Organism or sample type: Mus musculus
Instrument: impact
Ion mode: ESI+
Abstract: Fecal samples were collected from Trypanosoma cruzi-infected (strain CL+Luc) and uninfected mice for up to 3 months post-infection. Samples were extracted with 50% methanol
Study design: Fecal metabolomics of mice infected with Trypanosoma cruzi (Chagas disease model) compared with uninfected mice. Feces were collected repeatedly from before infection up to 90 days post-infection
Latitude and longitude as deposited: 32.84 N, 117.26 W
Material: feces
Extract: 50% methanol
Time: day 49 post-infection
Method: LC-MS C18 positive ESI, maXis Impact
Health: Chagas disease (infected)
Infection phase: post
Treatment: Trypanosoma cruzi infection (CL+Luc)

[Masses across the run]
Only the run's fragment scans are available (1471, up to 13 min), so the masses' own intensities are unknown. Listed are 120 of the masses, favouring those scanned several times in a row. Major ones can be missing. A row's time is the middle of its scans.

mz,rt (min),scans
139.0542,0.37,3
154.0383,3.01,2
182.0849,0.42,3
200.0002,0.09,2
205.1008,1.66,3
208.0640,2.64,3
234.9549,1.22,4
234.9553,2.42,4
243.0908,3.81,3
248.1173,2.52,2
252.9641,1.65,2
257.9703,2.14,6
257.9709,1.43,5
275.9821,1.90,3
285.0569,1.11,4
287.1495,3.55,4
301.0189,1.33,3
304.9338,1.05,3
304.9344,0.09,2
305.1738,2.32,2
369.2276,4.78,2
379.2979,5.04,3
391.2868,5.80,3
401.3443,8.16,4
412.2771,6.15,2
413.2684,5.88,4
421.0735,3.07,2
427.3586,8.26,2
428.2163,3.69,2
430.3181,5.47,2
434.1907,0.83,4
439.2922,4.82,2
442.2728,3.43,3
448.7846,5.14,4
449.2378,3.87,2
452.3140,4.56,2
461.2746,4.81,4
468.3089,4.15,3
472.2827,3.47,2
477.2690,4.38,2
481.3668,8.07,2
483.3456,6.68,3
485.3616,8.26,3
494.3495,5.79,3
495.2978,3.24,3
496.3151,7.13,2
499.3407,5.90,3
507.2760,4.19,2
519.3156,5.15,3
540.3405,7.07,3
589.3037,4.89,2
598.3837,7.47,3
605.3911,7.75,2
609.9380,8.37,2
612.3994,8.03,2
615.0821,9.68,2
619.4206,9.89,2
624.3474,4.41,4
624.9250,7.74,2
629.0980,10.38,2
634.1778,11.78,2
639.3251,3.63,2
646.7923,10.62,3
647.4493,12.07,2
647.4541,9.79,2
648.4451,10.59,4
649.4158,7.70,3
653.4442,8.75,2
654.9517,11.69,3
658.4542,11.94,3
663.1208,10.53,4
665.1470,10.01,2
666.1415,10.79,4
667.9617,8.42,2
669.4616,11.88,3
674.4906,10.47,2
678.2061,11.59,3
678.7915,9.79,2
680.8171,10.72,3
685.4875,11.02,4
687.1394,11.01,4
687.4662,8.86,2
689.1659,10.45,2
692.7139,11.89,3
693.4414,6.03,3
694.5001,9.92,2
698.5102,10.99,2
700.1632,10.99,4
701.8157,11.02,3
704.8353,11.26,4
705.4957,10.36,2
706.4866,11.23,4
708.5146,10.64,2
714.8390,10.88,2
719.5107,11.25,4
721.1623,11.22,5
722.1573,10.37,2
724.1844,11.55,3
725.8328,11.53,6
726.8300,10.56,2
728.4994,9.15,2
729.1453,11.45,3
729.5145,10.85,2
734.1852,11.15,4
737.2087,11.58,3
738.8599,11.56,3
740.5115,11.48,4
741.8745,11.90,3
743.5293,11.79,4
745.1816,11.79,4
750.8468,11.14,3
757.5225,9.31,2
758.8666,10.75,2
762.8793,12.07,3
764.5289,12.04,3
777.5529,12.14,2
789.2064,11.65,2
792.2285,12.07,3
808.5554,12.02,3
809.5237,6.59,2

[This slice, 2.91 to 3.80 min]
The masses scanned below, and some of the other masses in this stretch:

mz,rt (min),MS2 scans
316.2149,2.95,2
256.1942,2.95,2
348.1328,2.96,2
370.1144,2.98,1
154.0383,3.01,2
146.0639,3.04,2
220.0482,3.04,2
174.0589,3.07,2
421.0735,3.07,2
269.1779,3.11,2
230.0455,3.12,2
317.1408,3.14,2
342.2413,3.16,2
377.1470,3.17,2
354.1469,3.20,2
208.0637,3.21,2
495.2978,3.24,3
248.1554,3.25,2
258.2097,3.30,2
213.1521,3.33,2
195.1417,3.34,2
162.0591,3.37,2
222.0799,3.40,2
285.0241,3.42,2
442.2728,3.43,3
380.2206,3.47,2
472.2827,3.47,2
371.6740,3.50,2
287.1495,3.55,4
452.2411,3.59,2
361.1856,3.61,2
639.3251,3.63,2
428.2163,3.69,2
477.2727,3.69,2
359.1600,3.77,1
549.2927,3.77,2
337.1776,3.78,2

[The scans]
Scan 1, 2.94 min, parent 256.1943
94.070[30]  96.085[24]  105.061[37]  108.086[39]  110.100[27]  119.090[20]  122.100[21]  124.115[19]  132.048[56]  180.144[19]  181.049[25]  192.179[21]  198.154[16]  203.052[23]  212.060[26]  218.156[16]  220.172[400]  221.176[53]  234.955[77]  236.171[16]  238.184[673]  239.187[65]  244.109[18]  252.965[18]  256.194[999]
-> Likely formula C14H25NO3 ([M+H]+, ion C14H26NO3+). This scan alone may not settle the call. (p = 0.78).
Peak formulas, by exact mass: 256.194: C14H26NO3+ (precursor) | 238.184: C14H24NO2+ loss of H2O | 220.172: C14H22NO+ loss of 2 H2O

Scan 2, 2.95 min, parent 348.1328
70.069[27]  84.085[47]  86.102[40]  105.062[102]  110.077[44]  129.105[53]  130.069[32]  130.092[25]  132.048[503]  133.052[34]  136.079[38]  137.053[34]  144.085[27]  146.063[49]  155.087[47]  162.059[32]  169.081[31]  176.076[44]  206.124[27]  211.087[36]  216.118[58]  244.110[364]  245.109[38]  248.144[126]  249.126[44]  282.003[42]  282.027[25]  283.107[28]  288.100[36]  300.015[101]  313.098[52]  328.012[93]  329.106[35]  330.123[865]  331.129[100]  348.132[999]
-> Losses from the precursor: H2O to 330.123.

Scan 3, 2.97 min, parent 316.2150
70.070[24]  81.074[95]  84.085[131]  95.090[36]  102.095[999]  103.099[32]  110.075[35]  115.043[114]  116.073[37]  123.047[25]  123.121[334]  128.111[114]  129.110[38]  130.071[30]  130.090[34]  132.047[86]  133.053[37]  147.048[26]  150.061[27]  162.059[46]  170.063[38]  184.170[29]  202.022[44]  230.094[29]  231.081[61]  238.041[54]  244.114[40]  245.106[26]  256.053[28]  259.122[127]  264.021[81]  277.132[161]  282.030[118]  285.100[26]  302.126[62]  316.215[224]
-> Best ion formula, uncertain: C16H30NO5+. This scan alone may not settle the call. Much of the strong signal is not assigned to this ion.

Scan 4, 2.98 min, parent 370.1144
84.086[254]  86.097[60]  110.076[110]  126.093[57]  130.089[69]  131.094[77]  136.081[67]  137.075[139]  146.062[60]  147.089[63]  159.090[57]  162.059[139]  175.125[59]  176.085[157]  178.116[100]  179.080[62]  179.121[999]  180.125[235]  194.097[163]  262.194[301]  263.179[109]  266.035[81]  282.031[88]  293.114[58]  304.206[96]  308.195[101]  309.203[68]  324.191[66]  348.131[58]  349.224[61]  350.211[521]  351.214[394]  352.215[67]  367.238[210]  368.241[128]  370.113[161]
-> Unassigned.

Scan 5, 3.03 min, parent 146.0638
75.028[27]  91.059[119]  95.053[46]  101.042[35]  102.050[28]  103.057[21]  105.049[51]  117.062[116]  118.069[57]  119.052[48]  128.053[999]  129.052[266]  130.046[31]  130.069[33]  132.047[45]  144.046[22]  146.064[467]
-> Best ion formula, uncertain: C6H12NOS+. This scan alone may not settle the call. (p = 0.80).
Peak formulas, by exact mass: 146.064: C6H12NOS+ (precursor) | 128.053: C6H10NS+ loss of H2O | 119.052: C5H11OS+ loss of HCN | 118.069: C5H12NS+ loss of CO | 91.059: C4H11S+ loss of C2HNO

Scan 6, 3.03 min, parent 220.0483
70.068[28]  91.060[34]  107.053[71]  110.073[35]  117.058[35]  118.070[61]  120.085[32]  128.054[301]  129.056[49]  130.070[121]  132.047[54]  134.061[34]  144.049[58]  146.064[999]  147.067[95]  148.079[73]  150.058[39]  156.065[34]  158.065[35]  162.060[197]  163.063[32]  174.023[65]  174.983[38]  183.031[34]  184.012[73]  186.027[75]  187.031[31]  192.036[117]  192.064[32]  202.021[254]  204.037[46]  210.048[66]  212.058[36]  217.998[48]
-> Ranked ion formulas (unconfirmed): C8H14NO2S2+ 0.21.

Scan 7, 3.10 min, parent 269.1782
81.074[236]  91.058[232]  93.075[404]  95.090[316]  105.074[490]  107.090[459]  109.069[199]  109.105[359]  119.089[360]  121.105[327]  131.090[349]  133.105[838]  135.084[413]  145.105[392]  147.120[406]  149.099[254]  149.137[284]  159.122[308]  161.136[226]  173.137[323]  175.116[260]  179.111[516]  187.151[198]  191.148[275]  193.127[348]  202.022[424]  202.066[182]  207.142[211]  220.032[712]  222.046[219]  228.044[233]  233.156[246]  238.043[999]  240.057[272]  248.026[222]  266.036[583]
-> Best ion formula, uncertain: C15H25O4+. This scan alone may not settle the call. Much of the strong signal is not assigned to this ion.

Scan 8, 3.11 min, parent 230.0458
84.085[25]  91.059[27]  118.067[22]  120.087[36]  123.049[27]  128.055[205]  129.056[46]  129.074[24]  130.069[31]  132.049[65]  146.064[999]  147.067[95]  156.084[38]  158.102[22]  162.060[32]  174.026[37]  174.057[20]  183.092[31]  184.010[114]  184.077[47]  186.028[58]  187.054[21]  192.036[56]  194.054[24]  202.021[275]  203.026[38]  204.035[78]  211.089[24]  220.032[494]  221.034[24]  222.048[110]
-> Best ion formula, uncertain: C7H13NNaO4S+. Another ion of the same compound would help confirm this. (p = 0.79).
Peak formulas, by exact mass: 146.064: C6H12NOS+ loss of CHNaO3 | 132.049: C5H10NOS+ loss of C2H3NaO3 | 128.055: C6H10NS+

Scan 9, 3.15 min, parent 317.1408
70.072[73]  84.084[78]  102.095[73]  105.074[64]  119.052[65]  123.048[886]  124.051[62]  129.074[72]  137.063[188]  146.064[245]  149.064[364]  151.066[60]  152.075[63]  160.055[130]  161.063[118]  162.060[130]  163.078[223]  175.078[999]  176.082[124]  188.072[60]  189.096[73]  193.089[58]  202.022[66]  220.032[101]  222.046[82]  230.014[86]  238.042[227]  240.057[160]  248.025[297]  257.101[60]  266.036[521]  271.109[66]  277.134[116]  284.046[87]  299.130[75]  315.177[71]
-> Ion formula C18H21O5+; adduct and structure open. This scan alone may not settle the call. Much of the strong signal is not assigned to this ion.

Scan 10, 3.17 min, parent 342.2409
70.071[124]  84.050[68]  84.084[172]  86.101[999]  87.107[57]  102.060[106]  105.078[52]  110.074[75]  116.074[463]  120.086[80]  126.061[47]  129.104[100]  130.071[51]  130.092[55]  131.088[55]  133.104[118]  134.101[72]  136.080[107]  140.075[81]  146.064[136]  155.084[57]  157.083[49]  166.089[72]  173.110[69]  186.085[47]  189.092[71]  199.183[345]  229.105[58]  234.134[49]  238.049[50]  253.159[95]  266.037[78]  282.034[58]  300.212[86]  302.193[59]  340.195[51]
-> Best ion formula, uncertain: C17H32N3O4+. Much of the strong signal is not assigned to this ion.

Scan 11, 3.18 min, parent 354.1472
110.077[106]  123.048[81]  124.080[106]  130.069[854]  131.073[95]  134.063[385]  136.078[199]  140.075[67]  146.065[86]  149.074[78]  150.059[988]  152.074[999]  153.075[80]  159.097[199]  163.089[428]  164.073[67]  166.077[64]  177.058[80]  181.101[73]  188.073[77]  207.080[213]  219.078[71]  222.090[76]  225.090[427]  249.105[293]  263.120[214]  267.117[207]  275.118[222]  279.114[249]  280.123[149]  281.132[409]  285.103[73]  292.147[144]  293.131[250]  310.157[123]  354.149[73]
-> Likely formula C19H19N3O4 ([M+H]+, ion C19H20N3O4+). Much of the strong signal is not assigned to this ion.

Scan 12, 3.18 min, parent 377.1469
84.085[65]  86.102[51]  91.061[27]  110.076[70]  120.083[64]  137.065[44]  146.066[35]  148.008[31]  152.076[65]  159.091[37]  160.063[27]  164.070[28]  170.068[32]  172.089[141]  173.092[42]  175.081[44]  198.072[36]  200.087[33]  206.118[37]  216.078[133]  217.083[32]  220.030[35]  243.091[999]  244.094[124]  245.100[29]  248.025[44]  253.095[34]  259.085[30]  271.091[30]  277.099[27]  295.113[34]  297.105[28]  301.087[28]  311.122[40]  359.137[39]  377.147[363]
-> Likely Riboflavin, Cc1cc2nc3c(=O)[nH]c(=O)nc-3n(CC(O)C(O)C(O)CO)c2cc1C (C17H20N4O6, [M+H]+). (p = 0.88). Class: Pteridines and derivatives.
Possible structures for C17H20N4O6 [M+H]+ (probability): Riboflavin, Cc1cc2nc3c(=O)[nH]c(=O)nc-3n(CC(O)C(O)C(O)CO)c2cc1C: 88% | something else: 12%
Peak formulas, by exact mass: 377.147: C17H21N4O6+ (precursor) | 216.078: C11H10N3O2+

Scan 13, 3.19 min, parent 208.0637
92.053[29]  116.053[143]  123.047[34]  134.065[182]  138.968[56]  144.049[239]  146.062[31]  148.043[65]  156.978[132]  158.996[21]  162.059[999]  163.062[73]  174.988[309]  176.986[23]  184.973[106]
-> Reads as calcium adduct ion (CaC7H15NO2Na+). (p = 0.70)

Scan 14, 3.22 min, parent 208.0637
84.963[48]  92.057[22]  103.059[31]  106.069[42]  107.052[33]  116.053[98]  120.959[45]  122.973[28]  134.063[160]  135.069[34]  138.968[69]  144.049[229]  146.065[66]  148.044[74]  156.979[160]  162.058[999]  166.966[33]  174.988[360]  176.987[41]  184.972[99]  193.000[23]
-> Reads as calcium adduct ion (CaC7H15NO2Na+). (p = 0.70)

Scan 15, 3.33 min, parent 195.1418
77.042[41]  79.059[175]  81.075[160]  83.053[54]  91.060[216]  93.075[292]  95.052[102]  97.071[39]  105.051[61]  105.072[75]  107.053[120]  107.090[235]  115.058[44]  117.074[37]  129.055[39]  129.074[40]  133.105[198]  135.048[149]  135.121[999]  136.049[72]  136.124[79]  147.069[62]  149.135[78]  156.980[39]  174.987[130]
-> Losses from the precursor: C2H4O2 to 135.121.

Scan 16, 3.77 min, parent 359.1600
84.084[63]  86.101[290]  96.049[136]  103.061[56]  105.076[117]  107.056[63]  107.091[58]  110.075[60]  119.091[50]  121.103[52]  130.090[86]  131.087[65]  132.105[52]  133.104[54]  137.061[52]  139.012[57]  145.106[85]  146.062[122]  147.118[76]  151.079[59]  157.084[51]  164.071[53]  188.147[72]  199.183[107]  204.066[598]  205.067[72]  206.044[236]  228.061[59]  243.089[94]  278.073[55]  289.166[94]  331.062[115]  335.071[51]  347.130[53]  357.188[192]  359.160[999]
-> No annotation.

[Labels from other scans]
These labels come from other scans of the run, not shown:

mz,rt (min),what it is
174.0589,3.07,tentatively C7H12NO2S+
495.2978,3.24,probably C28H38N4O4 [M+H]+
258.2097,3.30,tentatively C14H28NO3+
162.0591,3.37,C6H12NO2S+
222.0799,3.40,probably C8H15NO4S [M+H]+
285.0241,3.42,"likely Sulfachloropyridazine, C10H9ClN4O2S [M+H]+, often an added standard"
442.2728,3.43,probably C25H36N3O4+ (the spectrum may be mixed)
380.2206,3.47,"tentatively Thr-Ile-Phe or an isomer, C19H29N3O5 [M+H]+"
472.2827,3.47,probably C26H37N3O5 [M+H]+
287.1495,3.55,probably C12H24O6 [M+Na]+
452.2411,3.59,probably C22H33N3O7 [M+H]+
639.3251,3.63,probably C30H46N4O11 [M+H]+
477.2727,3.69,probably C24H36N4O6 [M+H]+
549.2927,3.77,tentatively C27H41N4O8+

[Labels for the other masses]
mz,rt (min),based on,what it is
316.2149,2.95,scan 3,tentatively C16H30NO5+ (the spectrum may be mixed)
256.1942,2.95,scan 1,probably C14H25NO3 [M+H]+
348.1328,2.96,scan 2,not assigned
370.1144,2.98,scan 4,not assigned
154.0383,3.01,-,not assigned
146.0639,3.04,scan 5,tentatively C6H12NOS+
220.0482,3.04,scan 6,not assigned
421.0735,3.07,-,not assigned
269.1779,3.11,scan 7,tentatively C15H25O4+ (the spectrum may be mixed)
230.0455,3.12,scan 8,tentatively C7H13NNaO4S+
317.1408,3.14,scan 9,probably C18H21O5+ (the spectrum may be mixed)
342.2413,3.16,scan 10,tentatively C17H32N3O4+ (the spectrum may be mixed)
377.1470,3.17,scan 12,"likely Riboflavin, C17H20N4O6 [M+H]+"
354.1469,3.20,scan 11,probably C19H19N3O4 [M+H]+ (the spectrum may be mixed)
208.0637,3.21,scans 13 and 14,probably a calcium adduct ion
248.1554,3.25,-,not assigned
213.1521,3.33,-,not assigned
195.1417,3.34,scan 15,not assigned
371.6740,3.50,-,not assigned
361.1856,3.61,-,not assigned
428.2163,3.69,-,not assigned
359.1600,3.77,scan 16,not assigned
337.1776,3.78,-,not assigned